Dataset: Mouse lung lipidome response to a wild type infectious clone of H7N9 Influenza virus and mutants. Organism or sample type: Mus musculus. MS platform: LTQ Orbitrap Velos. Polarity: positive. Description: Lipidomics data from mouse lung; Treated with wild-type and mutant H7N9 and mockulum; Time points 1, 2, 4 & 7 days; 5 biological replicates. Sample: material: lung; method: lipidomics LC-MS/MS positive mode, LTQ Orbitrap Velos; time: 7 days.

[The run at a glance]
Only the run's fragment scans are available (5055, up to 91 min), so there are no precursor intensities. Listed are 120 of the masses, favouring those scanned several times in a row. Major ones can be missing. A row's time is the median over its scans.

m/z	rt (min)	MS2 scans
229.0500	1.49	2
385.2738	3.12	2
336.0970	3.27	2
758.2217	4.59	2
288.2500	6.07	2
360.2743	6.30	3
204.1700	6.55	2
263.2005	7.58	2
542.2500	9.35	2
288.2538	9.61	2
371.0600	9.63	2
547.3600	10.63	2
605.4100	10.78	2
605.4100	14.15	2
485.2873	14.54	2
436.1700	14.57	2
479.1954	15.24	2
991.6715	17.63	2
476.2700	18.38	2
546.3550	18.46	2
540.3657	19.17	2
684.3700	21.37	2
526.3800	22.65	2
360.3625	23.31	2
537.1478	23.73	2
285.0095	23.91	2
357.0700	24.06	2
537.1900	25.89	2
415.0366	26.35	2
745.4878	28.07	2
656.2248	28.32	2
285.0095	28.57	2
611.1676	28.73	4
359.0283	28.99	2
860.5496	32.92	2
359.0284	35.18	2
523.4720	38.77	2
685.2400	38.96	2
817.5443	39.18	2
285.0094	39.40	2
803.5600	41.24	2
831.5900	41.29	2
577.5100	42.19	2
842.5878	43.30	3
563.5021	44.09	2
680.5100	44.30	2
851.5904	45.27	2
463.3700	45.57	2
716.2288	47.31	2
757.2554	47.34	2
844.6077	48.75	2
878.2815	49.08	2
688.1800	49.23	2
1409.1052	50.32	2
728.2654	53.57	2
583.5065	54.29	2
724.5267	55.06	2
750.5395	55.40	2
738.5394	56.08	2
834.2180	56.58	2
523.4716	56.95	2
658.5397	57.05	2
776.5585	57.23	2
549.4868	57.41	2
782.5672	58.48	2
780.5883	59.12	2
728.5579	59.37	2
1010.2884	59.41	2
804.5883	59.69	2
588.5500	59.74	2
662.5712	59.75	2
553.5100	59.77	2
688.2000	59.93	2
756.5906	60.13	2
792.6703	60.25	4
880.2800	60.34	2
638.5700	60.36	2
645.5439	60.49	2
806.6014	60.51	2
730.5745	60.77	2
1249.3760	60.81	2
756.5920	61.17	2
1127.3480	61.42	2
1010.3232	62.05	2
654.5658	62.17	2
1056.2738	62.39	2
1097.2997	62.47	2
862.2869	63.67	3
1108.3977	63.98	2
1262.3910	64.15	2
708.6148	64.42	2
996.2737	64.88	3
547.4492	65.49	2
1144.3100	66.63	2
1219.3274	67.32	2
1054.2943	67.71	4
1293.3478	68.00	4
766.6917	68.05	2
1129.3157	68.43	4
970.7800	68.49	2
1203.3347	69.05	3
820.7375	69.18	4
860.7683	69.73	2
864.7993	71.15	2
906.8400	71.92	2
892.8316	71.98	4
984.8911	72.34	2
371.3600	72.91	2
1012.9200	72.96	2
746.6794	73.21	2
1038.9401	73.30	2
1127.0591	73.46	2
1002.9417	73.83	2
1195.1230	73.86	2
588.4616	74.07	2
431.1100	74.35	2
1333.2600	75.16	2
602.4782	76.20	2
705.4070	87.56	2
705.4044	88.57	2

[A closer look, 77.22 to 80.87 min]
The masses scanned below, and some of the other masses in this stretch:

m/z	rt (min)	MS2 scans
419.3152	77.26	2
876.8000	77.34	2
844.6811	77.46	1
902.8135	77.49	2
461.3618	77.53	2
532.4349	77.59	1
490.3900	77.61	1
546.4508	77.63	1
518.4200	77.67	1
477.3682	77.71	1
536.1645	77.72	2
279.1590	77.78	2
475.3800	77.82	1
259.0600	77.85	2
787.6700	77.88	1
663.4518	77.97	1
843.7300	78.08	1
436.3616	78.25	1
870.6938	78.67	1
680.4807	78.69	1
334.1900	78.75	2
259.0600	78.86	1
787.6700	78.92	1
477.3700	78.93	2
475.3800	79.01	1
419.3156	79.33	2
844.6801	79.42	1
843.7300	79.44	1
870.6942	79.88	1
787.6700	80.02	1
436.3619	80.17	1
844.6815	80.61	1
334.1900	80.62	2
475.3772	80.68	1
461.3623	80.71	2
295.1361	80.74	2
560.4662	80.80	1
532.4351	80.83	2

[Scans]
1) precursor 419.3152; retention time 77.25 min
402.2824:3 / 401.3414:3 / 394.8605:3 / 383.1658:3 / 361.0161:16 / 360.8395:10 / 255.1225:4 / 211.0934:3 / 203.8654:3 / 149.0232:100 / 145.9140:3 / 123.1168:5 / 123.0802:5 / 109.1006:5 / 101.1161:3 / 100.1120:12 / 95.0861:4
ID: Likely formula C26H42O4 ([M+H]+, ion C26H43O4+). (p = 0.96). Class: Benzene and substituted derivatives.
Fragment ions: 95.0861 = C7H11+; 109.1006 = C8H13+; 123.0802 = C8H11O+; 123.1168 = C9H15+; 149.0232 = C8H5O3+

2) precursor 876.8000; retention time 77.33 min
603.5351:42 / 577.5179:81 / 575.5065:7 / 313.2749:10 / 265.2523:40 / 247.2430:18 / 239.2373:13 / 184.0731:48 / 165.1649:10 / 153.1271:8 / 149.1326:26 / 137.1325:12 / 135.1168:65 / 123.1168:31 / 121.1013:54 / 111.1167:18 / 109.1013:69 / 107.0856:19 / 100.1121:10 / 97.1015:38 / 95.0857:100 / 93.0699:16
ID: Lipid: TG 52:2 (C55H102O6, [M+NH4]+). Sum composition; the individual chains are not resolved.
Fragment ions: 93.0699 = C7H9+; 95.0857 = C7H11+; 97.1015 = C7H13+; 100.1121 = C6H14N+; 107.0856 = C8H11+; 109.1013 = C8H13+; 111.1167 = C8H15+; 121.1013 = C9H13+; 123.1168 = C9H15+; 135.1168 = C10H15+; 137.1325 = C10H17+; 149.1326 = C11H17+; 153.1271 = C10H17O+; 239.2373 = C16H31O+; 247.2430 = C18H31+; 265.2523 = C18H33O+; 313.2749 = C19H37O3+; 575.5065 = C37H67O4+; 577.5179 = C37H69O4+; 603.5351 = C39H71O4+

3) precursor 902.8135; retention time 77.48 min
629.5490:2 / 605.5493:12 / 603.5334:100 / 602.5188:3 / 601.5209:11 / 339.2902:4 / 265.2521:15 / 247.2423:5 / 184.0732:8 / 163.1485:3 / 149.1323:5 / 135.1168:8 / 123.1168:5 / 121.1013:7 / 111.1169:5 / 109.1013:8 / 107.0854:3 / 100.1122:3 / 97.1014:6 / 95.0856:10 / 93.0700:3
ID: Level 3: TG 54:3 | C57H104O6 | [M+NH4]+.
Fragment ions: 95.0856 = C7H11+; 97.1014 = C7H13+; 109.1013 = C8H13+; 111.1169 = C8H15+; 121.1013 = C9H13+; 123.1168 = C9H15+; 135.1168 = C10H15+; 149.1323 = C11H17+; 247.2423 = C18H31+; 265.2521 = C18H33O+; 339.2902 = C21H39O3+; 601.5209 = C39H69O4+; 603.5334 = C39H71O4+; 605.5493 = C39H73O4+

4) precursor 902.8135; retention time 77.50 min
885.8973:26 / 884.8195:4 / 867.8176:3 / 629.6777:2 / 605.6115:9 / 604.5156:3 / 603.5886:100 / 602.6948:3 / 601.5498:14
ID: The ion is C57H108NO6+. This scan alone may not settle the call.

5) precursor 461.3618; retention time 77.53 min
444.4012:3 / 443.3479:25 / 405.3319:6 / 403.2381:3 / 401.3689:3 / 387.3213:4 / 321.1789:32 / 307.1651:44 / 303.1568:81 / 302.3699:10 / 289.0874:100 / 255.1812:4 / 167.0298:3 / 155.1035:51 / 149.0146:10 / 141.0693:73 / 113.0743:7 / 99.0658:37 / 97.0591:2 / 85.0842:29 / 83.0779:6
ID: The ion is C29H49O4+. This scan alone may not settle the call. Much of the strong signal is not assigned to this ion.

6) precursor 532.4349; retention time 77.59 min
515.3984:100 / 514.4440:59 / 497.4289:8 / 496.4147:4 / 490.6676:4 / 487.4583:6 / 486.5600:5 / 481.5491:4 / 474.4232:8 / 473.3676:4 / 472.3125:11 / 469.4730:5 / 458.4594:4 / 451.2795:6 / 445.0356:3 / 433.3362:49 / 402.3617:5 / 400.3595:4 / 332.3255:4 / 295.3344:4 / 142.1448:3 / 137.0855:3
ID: Best ion formula, uncertain: C33H58NO4+. This scan alone may not settle the call.

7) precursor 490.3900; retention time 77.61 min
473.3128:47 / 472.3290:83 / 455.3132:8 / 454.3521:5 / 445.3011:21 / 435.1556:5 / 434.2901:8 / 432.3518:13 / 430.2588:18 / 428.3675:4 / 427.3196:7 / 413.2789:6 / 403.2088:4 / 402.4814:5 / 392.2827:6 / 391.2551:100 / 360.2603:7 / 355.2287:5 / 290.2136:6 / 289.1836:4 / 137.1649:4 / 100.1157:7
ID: Best ion formula, uncertain: C30H52NO4+. This scan alone may not settle the call. Much of the strong signal is not assigned to this ion.

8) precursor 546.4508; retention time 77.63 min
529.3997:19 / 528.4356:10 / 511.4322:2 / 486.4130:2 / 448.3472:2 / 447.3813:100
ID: Candidate ion formulas, none certain: C34H60NO4+, score 0.29. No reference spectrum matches.

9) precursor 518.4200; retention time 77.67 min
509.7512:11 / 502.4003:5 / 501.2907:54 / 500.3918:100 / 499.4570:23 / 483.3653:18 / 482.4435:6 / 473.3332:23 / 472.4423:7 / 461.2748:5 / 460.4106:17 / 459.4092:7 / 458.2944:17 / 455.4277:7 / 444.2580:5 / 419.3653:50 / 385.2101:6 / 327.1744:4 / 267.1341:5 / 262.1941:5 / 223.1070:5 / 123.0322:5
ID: Best ion formula, uncertain: C32H56NO4+. Much of the strong signal is not assigned to this ion.

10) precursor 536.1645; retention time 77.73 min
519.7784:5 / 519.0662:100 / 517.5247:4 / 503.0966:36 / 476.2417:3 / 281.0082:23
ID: Likely siloxane background ion. This scan alone may not settle the call. (p = 0.93)

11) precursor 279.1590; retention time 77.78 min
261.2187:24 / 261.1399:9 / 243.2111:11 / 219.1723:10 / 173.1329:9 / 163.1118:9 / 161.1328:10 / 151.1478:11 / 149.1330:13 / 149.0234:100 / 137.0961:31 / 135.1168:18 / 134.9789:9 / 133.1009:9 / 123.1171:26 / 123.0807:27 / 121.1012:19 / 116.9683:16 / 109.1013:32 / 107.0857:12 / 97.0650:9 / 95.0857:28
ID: Likely formula C16H22O4 ([M+H]+, ion C16H23O4+). (p = 0.98). Class: Benzene and substituted derivatives.
Ranked candidates for C16H22O4 [M+H]+: Dibutyl phthalate, CCCCOC(=O)c1ccccc1C(=O)OCCCC, p=12%; other, p=88%
Fragment ions: 95.0857 = C7H11+; 97.0650 = C6H9O+; 107.0857 = C8H11+; 109.1013 = C8H13+; 121.1012 = C9H13+; 123.0807 = C8H11O+; 123.1171 = C9H15+; 133.1009 = C10H13+; 135.1168 = C10H15+; 137.0961 = C9H13O+; 149.0234 = C8H5O3+; 149.1330 = C11H17+; 151.1478 = C11H19+; 161.1328 = C12H17+; 163.1118 = C11H15O+; 173.1329 = C13H17+

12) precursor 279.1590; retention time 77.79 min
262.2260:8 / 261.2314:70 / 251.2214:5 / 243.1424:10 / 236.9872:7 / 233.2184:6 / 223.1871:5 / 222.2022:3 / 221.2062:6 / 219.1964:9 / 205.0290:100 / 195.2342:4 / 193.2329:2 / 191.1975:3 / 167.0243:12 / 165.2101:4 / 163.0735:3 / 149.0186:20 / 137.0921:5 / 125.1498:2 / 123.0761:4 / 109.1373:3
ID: The ion is C16H23O4+. This scan alone may not settle the call. Much of the strong signal is not assigned to this ion.

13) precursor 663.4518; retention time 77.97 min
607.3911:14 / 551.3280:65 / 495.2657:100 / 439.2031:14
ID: [M+H]+, C42H63O4P, CC(C)(C)c1ccc(OP(=O)(Oc2ccc(C(C)(C)C)cc2C(C)(C)C)Oc2ccc(C(C)(C)C)cc2C(C)(C)C)c(C(C)(C)C)c1, Tris(2,4-di-tert-butylphenyl)phosphate [level 2]. Class: Organic acids and derivatives > Organic phosphoric acids and derivatives.
Fragment ions: 439.2031 = C26H32O4P+; 495.2657 = C30H40O4P+; 551.3280 = C34H48O4P+; 607.3911 = C38H56O4P+

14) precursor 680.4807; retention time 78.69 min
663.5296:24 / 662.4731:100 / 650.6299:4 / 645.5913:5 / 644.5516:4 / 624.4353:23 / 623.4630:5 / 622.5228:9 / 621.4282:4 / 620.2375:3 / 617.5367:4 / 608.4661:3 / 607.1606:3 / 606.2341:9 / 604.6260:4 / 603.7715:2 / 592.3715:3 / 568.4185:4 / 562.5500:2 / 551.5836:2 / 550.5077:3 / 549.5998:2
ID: Best ion formula, uncertain: C42H67NO4P+. Another ion of the same compound would help confirm this. (p = 0.51).
Fragment ions: 662.4731 = C42H65NO3P+

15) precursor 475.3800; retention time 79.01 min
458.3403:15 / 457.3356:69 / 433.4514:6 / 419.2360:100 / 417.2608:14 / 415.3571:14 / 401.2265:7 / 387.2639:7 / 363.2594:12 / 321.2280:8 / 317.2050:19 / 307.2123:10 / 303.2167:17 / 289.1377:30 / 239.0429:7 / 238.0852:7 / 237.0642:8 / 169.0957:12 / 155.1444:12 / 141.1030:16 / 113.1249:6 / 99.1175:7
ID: Low-mass fragments fit 141.1030 C7H13N2O+, 99.1175 C7H15+. No formula scored well. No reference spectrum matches.

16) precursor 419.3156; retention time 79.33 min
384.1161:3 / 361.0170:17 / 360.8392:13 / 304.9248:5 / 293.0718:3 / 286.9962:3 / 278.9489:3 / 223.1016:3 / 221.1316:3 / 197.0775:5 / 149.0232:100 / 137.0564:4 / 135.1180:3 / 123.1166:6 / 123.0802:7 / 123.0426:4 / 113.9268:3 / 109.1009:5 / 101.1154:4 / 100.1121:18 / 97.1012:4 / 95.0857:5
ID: Likely formula C26H42O4 ([M+H]+, ion C26H43O4+). (p = 0.95). Class: Benzene and substituted derivatives.
Fragment ions: 95.0857 = C7H11+; 109.1009 = C8H13+; 123.0802 = C8H11O+; 123.1166 = C9H15+; 149.0232 = C8H5O3+

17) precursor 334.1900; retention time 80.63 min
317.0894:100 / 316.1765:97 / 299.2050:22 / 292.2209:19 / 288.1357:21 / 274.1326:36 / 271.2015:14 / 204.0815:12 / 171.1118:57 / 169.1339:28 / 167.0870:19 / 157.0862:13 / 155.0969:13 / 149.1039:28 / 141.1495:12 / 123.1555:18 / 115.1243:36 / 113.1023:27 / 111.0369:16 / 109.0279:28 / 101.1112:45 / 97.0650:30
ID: Low-mass fragments fit 169.1339 C9H17N2O+, 157.0862 C8H13O3+, 97.0650 C6H9O+. No formula scored well. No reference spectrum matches.

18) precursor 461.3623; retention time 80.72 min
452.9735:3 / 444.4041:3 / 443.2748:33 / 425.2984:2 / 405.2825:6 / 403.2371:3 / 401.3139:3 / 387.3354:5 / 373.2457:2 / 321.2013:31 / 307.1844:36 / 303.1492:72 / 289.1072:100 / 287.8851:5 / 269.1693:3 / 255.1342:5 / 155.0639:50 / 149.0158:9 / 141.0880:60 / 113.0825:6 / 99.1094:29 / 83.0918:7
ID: The ion is C29H49O4+. This scan alone may not settle the call. Much of the strong signal is not assigned to this ion.

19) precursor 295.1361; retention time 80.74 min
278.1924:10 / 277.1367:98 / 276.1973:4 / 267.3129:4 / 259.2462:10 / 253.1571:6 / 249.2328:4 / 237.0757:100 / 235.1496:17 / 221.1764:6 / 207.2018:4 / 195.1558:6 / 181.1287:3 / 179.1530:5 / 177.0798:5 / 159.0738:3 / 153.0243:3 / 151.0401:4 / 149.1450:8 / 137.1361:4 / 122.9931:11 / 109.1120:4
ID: Likely siloxane background ion. This scan alone may not settle the call. (p = 0.93)

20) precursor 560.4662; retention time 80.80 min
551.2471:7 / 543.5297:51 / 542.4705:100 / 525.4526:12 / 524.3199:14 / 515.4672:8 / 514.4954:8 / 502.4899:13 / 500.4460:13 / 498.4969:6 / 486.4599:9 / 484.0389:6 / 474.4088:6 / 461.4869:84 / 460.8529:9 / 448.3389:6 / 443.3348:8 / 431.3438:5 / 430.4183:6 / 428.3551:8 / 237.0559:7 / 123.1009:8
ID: Best ion formula, uncertain: C35H62NO4+. This scan alone may not settle the call. Much of the strong signal is not assigned to this ion.

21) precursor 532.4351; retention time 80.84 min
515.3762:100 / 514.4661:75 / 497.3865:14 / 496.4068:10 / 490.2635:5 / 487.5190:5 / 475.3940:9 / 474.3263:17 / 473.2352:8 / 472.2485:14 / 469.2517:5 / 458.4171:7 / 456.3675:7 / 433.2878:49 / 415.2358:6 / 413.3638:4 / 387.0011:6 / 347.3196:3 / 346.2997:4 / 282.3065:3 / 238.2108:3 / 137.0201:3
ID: Best ion formula, uncertain: C33H58NO4+. This scan alone may not settle the call. Much of the strong signal is not assigned to this ion.

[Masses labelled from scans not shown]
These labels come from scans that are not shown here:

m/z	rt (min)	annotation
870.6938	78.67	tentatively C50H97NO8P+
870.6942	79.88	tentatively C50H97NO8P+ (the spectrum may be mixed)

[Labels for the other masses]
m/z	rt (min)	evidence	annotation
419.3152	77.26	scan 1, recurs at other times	probably C26H42O4 [M+H]+ (perhaps background, or a peak's tail)
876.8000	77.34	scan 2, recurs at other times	TG 52:2, C55H102O6 [M+NH4]+ (perhaps background, or a peak's tail)
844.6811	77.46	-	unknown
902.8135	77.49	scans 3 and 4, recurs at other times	TG 54:3, C57H104O6 [M+NH4]+ (perhaps background, or a peak's tail)
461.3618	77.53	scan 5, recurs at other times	probably C29H49O4+ (the spectrum may be mixed) (perhaps background, or a peak's tail)
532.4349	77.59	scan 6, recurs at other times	tentatively C33H58NO4+ (perhaps background, or a peak's tail)
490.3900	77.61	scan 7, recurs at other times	tentatively C30H52NO4+ (the spectrum may be mixed) (perhaps background, or a peak's tail)
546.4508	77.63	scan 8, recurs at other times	unknown (perhaps background, or a peak's tail)
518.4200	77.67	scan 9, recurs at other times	tentatively C32H56NO4+ (the spectrum may be mixed) (perhaps background, or a peak's tail)
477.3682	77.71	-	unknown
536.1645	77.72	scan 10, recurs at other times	probably a siloxane background ion (perhaps background, or a peak's tail)
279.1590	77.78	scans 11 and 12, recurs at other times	probably C16H22O4 [M+H]+ (perhaps background, or a peak's tail)
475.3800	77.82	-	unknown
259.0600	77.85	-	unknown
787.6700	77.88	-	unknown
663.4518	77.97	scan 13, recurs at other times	putatively Tris(2,4-di-tert-butylphenyl)phosphate, C42H63O4P [M+H]+, usually a lab contaminant (perhaps background, or a peak's tail)
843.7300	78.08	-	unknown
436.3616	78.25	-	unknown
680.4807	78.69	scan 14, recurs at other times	tentatively C42H67NO4P+ (perhaps background, or a peak's tail)
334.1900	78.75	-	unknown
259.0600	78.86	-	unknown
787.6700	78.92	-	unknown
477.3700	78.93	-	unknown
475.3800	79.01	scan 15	unknown
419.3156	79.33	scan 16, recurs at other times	probably C26H42O4 [M+H]+ (perhaps background, or a peak's tail)
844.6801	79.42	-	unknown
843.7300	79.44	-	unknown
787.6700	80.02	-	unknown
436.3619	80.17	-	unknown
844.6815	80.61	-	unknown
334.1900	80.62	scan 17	unknown
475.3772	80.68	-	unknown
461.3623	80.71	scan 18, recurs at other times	probably C29H49O4+ (the spectrum may be mixed) (perhaps background, or a peak's tail)
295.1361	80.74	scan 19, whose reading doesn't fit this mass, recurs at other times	unknown (perhaps background, or a peak's tail)
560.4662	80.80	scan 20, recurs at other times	tentatively C35H62NO4+ (the spectrum may be mixed) (perhaps background, or a peak's tail)
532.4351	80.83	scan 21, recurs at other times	tentatively C33H58NO4+ (the spectrum may be mixed) (perhaps background, or a peak's tail)